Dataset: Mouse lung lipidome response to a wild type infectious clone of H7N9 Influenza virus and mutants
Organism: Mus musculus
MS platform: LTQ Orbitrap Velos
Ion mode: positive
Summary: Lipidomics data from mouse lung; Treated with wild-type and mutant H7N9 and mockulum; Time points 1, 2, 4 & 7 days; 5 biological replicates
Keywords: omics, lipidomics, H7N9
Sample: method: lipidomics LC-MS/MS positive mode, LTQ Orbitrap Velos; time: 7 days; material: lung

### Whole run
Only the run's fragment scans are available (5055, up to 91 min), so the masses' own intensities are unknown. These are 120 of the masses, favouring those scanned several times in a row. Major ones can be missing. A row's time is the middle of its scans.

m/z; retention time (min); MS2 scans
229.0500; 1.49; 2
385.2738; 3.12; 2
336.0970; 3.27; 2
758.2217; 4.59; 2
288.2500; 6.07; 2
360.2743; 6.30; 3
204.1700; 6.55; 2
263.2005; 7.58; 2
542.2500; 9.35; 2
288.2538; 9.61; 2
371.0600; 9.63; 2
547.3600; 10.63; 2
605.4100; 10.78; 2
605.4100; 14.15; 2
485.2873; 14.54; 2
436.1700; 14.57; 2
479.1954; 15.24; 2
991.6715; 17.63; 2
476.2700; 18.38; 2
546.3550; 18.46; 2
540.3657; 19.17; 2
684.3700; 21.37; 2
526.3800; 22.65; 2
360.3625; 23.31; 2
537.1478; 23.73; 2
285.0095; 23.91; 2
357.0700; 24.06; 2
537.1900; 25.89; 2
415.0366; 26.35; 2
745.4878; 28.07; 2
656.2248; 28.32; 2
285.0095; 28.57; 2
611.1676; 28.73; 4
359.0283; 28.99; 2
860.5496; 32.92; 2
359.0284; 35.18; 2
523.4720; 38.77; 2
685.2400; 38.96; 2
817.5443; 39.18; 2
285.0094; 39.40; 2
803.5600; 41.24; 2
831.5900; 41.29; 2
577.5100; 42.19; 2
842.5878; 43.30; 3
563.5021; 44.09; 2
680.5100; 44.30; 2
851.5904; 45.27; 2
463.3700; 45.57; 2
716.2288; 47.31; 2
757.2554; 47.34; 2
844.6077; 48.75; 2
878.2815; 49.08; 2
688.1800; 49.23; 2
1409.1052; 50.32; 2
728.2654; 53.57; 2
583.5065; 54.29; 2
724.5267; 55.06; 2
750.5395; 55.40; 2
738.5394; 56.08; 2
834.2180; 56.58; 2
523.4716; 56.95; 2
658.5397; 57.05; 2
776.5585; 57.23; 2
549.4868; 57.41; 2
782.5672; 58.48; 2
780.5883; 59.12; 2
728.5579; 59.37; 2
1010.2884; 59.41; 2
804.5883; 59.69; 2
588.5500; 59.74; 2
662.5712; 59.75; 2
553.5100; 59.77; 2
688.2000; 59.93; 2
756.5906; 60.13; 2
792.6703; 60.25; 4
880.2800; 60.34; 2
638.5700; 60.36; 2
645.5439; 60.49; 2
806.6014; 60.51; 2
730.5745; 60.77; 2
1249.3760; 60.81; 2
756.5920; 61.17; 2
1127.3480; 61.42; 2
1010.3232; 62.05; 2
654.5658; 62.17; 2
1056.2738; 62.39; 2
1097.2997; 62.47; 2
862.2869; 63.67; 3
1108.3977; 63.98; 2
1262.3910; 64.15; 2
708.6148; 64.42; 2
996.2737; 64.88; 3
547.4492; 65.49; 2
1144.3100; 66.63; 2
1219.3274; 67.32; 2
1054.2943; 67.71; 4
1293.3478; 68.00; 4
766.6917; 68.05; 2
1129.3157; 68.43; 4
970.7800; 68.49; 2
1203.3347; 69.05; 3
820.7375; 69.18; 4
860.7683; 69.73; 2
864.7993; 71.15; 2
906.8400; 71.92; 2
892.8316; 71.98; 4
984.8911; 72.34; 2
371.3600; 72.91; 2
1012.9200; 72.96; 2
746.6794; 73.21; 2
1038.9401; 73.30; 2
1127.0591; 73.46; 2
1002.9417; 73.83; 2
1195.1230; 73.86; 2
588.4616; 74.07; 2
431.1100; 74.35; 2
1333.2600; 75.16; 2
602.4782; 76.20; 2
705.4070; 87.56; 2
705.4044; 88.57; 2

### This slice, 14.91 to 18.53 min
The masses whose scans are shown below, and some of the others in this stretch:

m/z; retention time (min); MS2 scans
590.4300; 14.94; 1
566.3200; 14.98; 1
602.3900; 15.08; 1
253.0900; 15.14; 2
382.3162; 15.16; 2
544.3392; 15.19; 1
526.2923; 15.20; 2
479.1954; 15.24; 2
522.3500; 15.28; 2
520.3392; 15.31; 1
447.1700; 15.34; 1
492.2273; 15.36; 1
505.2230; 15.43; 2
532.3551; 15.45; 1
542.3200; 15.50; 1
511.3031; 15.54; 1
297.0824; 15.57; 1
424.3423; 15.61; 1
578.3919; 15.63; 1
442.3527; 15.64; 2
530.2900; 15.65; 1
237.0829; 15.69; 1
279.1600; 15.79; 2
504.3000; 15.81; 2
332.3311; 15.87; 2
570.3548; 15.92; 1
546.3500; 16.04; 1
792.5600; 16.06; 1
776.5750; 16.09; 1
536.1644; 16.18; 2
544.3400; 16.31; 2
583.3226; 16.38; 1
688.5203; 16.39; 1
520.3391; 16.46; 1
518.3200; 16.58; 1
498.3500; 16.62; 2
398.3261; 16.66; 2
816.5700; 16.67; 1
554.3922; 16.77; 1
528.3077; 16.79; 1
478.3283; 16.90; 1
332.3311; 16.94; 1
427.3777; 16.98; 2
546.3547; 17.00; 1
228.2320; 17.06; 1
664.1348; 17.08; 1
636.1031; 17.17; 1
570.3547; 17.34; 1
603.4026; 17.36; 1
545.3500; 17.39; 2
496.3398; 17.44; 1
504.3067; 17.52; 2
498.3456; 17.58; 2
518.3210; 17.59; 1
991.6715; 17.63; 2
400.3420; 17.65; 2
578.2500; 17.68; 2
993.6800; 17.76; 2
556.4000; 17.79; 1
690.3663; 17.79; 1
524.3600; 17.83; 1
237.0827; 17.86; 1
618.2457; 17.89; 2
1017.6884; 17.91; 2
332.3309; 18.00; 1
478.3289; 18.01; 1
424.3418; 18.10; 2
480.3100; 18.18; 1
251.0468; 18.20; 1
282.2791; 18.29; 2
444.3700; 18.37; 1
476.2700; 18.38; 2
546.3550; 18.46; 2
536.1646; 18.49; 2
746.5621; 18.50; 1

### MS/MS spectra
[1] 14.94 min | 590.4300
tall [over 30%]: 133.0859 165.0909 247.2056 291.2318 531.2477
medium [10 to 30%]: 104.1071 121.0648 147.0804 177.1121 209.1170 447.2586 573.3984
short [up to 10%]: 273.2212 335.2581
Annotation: Composition C31H60NO9+; not identified further. Likely class: Phenol ethers.
Annotated peaks: m/z 573.3984 C31H57O9+; m/z 447.2586 C22H39O9+; m/z 291.2318 C19H31O2+; m/z 273.2212 C19H29O+; m/z 247.2056 C17H27O+; m/z 209.1170 C12H17O3+; m/z 165.0909 C10H13O2+; m/z 147.0804 C10H11O+; m/z 121.0648 C8H9O+

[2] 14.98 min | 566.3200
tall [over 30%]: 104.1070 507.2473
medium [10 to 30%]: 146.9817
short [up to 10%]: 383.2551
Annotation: Likely the lipid LPC 20:4 (C28H50NO7P, [M+Na]+).
Annotated peaks: m/z 507.2473 C25H41NaO7P+; m/z 146.9817 C2H5NaO4P+; m/z 104.1070 C5H14NO+

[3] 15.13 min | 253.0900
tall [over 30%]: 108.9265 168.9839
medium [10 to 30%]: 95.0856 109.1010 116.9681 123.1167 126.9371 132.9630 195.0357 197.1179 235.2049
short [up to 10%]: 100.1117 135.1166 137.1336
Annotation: Low-mass fragments fit 135.1166 C10H15+, 123.1167 C9H15+, 109.1010 C8H13+, 95.0856 C7H11+. No formula scored well. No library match.

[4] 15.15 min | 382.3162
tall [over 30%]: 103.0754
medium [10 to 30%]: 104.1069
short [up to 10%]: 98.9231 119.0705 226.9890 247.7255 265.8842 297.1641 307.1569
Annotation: Low-mass fragments fit 119.0705 C5H11O3+, 104.1069 C5H14NO+, 103.0754 C5H11O2+. No formula scored well. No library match.

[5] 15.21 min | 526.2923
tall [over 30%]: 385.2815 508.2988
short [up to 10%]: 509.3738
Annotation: Composition C27H45NO7P+; not identified further. This scan alone may not settle the call. Much of the strong signal is not assigned to this ion.

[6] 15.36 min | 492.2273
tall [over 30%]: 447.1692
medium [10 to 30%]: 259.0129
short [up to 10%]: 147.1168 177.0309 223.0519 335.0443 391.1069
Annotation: Mass differences fit C2H7N to 447.1692. Low-mass fragments fit 147.1168 C11H15+. No formula scored well. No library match.

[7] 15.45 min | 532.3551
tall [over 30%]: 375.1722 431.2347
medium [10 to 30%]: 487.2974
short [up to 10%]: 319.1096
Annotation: Mass differences fit C2H7N to 487.2974. Tentative formulas, best first: C31H51NO4P+, score 0.18. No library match.

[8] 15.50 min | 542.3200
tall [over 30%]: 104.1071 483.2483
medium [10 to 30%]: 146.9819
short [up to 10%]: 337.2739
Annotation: C26H50NNaO7P+; most likely C26H50NO7P as [M+Na]+. No structure assigned. Likely class: Glycerophospholipids.
Annotated peaks: m/z 483.2483 C23H41NaO7P+; m/z 337.2739 C21H37O3+; m/z 146.9819 C2H5NaO4P+; m/z 104.1071 C5H14NO+

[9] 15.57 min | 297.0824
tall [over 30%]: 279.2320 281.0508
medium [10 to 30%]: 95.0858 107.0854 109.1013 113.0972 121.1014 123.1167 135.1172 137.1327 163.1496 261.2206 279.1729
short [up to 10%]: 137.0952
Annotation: Reads as siloxane background ion. This scan alone may not settle the call.

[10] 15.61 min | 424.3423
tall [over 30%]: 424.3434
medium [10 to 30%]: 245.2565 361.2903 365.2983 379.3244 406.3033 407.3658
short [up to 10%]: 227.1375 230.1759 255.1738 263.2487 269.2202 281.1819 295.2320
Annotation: No formula scored well. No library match.

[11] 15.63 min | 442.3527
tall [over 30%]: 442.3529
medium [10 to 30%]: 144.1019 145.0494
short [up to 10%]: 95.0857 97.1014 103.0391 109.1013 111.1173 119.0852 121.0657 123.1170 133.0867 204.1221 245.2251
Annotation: Tentative composition C25H48NO5+.
Annotated peaks: m/z 442.3529 C25H48NO5+ precursor; m/z 204.1221 C9H18NO4+; m/z 145.0494 C6H9O4+; m/z 144.1019 C7H14NO2+; m/z 123.1170 C9H15+; m/z 121.0657 C8H9O+; m/z 119.0852 C9H11+; m/z 111.1173 C8H15+; m/z 109.1013 C8H13+; m/z 103.0391 C4H7O3+; m/z 97.1014 C7H13+; m/z 95.0857 C7H11+

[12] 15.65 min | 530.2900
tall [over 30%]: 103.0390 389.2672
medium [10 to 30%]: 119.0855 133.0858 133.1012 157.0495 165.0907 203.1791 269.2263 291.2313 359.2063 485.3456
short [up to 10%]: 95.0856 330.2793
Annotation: Composition C26H45NO8P+; not identified further. Likely class: Glycerophospholipids.
Annotated peaks: m/z 389.2672 C24H37O4+; m/z 330.2793 C22H36NO+; m/z 291.2313 C19H31O2+; m/z 269.2263 C20H29+; m/z 203.1791 C15H23+; m/z 165.0907 C10H13O2+; m/z 157.0495 C7H9O4+; m/z 133.1012 C10H13+; m/z 133.0858 C6H13O3+; m/z 119.0855 C9H11+; m/z 103.0390 C4H7O3+; m/z 95.0856 C7H11+

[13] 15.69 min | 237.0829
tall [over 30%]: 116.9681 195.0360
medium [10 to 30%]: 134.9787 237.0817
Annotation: Reads as inorganic or metal-containing ion.

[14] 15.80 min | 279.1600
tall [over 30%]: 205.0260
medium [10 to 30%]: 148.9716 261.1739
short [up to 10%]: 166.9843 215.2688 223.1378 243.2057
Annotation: Composition C16H23O4+; not identified further. This scan alone may not settle the call. Much of the strong signal is not assigned to this ion.

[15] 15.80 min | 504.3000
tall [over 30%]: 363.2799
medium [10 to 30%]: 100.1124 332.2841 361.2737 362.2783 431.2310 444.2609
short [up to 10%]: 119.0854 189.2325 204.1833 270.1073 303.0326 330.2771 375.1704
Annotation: Mass differences fit C2H8NO4P to 363.2799. Low-mass fragments fit 119.0854 C9H11+, 100.1124 C6H14N+. No formula scored well. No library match.

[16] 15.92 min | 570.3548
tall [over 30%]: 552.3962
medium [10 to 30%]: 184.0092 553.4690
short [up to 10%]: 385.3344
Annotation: Tentative composition C30H53NO7P+. This scan alone may not settle the call. Much of the strong signal is not assigned to this ion.

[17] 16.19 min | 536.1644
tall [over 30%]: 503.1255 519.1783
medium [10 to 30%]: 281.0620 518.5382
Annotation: Reads as siloxane background ion. This scan alone may not settle the call.

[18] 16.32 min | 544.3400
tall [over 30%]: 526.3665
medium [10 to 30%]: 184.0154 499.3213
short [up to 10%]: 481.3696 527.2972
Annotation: Composition C28H51NO7P+; not identified further. This scan alone may not settle the call. Much of the strong signal is not assigned to this ion.

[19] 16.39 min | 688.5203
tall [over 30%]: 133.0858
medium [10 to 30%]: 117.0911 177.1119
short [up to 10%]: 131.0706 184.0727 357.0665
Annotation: [M+NH4]+ of C34H70O12; a weak lead is CCCCCCCCCCCCOCCOCCOCCOCCOCCOCCOCCOCCOCCOCCOCCO or something close to it. Likely class: Organooxygen compounds.
Annotated peaks: m/z 177.1119 C8H17O4+; m/z 133.0858 C6H13O3+; m/z 131.0706 C6H11O3+; m/z 117.0911 C6H13O2+

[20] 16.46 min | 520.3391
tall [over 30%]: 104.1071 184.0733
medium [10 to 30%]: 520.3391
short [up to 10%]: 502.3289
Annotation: C26H51NO7P+; most likely C26H50NO7P as [M+H]+. No structure assigned. Likely class: Glycerophospholipids.
Annotated peaks: m/z 520.3391 C26H51NO7P+ precursor; m/z 502.3289 C26H49NO6P+; m/z 184.0733 C5H15NO4P+; m/z 104.1071 C5H14NO+

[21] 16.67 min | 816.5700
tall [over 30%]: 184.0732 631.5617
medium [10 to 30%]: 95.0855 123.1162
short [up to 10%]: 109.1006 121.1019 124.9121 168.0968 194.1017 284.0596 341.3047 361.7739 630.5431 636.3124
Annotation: [M+H]+ of PS 38:2, C44H82NO10P (rule-based lipid annotation).
Annotated peaks: m/z 341.3047 C21H41O3+; m/z 194.1017 C7H16NO5+; m/z 123.1162 C9H15+; m/z 121.1019 C9H13+; m/z 109.1006 C8H13+; m/z 95.0855 C7H11+

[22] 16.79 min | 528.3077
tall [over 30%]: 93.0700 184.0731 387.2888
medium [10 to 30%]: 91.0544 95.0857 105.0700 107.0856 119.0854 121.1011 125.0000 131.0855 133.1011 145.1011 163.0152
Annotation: Composition C27H47NO7P+; not identified further. Likely class: Glycerophospholipids.
Annotated peaks: m/z 387.2888 C25H39O3+; m/z 184.0731 C5H15NO4P+; m/z 163.0152 C5H8O4P+; m/z 145.1011 C11H13+; m/z 133.1011 C10H13+; m/z 131.0855 C10H11+; m/z 125.0000 C2H6O4P+; m/z 121.1011 C9H13+; m/z 119.0854 C9H11+; m/z 107.0856 C8H11+; m/z 105.0700 C8H9+; m/z 95.0857 C7H11+; m/z 93.0700 C7H9+; m/z 91.0544 C7H7+

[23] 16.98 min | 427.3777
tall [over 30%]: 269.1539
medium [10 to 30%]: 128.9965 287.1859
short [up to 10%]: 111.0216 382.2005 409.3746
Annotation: Composition C26H51O4+; not identified further. This scan alone may not settle the call. Much of the strong signal is not assigned to this ion.

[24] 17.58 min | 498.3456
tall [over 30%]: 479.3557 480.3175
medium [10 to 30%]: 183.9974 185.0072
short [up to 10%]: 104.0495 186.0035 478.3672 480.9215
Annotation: Tentative composition C24H51NO7P+. What was isolated is the M+2 isotope of that ion.

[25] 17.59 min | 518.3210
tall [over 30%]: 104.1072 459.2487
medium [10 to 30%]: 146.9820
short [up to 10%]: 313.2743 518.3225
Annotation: Lipid LPC 16:0 (C24H50NO7P, [M+Na]+); chains and positions are not fixed.
Annotated peaks: m/z 518.3225 C24H50NNaO7P+ precursor; m/z 459.2487 C21H41NaO7P+; m/z 313.2743 C19H37O3+; m/z 146.9820 C2H5NaO4P+; m/z 104.1072 C5H14NO+

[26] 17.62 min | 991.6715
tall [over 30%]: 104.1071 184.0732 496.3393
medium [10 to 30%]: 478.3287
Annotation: Elutes with scan 25, and the two masses fit one molecule, C24H50NO7P, as [M+Na]+ there and [2M+H]+ here. So this ion is probably C48H101N2O14P2+.
Annotated peaks: m/z 496.3393 C24H51NO7P+; m/z 478.3287 C24H49NO6P+; m/z 184.0732 C5H15NO4P+; m/z 104.1071 C5H14NO+

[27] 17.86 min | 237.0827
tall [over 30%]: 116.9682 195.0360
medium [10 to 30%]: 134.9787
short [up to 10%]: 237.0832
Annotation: Reads as inorganic or metal-containing ion.

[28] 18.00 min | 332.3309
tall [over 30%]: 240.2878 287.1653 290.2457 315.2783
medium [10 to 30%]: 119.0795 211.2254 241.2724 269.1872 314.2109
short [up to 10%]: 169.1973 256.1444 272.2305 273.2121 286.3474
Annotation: Tentative composition C23H42N+. This scan alone may not settle the call. Much of the strong signal is not assigned to this ion.

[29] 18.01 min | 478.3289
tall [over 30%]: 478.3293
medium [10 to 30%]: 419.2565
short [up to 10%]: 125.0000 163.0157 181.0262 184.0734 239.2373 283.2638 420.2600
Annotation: Composition C24H49NO6P+; not identified further. Likely class: Glycerophospholipids.
Annotated peaks: m/z 478.3293 C24H49NO6P+ precursor; m/z 419.2565 C21H40O6P+; m/z 283.2638 C18H35O2+; m/z 239.2373 C16H31O+; m/z 184.0734 C5H15NO4P+; m/z 181.0262 C5H10O5P+; m/z 163.0157 C5H8O4P+; m/z 125.0000 C2H6O4P+

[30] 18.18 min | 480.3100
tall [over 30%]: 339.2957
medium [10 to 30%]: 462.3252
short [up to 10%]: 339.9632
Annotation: Composition C23H47NO7P+; not identified further. This scan alone may not settle the call.

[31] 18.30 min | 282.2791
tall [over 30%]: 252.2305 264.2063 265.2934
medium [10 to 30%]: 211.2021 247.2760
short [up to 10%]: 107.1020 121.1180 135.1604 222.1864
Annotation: Tentative composition C18H36NO+. Much of the strong signal is not assigned to this ion.

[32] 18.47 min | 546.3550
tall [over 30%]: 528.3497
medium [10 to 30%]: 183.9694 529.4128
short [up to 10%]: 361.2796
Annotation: Composition C28H53NO7P+; not identified further. This scan alone may not settle the call.

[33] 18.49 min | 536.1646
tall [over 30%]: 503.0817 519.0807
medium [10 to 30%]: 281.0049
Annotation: Reads as siloxane background ion. This scan alone may not settle the call.

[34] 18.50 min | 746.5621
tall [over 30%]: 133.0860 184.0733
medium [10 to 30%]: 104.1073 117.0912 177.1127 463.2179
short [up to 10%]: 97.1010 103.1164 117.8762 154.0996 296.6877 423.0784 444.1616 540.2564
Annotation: Low-mass fragments fit 133.0860 C6H13O3+, 117.0912 C6H13O2+, 104.1073 C5H14NO+, 97.1010 C7H13+. No formula scored well. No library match.

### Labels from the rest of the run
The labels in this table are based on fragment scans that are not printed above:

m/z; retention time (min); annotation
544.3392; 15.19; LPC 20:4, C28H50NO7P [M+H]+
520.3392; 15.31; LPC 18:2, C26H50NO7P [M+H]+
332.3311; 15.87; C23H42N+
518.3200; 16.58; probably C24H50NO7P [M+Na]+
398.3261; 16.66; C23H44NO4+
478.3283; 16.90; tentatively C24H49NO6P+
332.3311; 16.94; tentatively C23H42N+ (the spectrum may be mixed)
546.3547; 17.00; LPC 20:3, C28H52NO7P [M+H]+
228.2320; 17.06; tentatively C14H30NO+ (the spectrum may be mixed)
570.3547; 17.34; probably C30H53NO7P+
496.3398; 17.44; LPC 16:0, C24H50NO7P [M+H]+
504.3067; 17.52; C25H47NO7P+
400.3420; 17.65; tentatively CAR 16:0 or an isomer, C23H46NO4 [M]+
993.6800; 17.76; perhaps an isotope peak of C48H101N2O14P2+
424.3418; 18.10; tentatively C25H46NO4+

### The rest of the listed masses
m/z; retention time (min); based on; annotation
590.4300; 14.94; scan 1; C31H60NO9+
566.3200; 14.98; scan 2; likely LPC 20:4, C28H50NO7P [M+Na]+
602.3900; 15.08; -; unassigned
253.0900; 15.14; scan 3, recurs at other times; unassigned (perhaps background, or a peak's tail)
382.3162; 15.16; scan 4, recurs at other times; unassigned (perhaps background, or a peak's tail)
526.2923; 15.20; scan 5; probably C27H45NO7P+ (the spectrum may be mixed)
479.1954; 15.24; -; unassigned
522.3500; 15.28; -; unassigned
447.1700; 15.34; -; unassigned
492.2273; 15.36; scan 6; unassigned
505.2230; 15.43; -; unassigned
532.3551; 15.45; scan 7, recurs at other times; unassigned (perhaps background, or a peak's tail)
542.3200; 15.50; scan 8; probably C26H50NO7P [M+Na]+
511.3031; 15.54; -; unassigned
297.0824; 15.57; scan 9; probably a siloxane background ion
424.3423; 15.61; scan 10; unassigned
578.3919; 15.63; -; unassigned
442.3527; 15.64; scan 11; tentatively C25H48NO5+
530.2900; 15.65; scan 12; C26H45NO8P+
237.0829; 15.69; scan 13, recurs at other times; probably an inorganic or metal-containing ion (perhaps background, or a peak's tail)
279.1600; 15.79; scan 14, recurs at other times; probably C16H23O4+ (the spectrum may be mixed) (perhaps background, or a peak's tail)
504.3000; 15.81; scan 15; unassigned
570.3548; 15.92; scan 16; tentatively C30H53NO7P+ (the spectrum may be mixed)
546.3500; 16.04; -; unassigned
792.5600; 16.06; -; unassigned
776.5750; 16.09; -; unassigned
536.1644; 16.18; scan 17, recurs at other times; probably a siloxane background ion (perhaps background, or a peak's tail)
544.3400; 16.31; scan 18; probably C28H51NO7P+ (the spectrum may be mixed)
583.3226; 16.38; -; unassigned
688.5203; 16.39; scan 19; tentatively CCCCCCCCCCCCOCCOCCOCCOCCOCCOCCOCCOCCOCCOCCOCCO or an isomer, C34H70O12 [M+NH4]+, usually a lab contaminant
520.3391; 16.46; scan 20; probably C26H50NO7P [M+H]+
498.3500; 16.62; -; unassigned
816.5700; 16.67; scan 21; PS 38:2, C44H82NO10P [M+H]+
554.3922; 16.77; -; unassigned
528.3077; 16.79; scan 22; C27H47NO7P+
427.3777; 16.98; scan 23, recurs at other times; probably C26H51O4+ (the spectrum may be mixed) (perhaps background, or a peak's tail)
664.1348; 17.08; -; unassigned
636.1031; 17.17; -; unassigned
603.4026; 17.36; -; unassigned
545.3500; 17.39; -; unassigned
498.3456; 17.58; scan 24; perhaps an isotope peak of C24H51NO7P+
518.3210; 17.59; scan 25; LPC 16:0, C24H50NO7P [M+Na]+
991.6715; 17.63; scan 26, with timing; probably [2M+H]+ of the molecule that gives 518.3210 (LPC 16:0)
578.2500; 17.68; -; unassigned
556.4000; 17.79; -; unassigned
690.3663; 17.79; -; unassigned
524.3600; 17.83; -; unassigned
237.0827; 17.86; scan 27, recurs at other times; probably an inorganic or metal-containing ion (perhaps background, or a peak's tail)
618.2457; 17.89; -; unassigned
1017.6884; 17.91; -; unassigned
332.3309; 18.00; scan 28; tentatively C23H42N+ (the spectrum may be mixed)
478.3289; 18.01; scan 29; C24H49NO6P+
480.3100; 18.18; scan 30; probably C23H47NO7P+
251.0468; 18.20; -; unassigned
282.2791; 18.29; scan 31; tentatively C18H36NO+ (the spectrum may be mixed)
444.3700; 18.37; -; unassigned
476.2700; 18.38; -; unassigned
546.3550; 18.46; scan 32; probably C28H53NO7P+
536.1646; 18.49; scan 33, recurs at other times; probably a siloxane background ion (perhaps background, or a peak's tail)
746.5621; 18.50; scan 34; unassigned

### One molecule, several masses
- At 17.59 min, 2 masses probably come from one molecule, LPC 16:0 (C24H50NO7P): 518.3210 [M+Na]+ and 991.6715 [2M+H]+.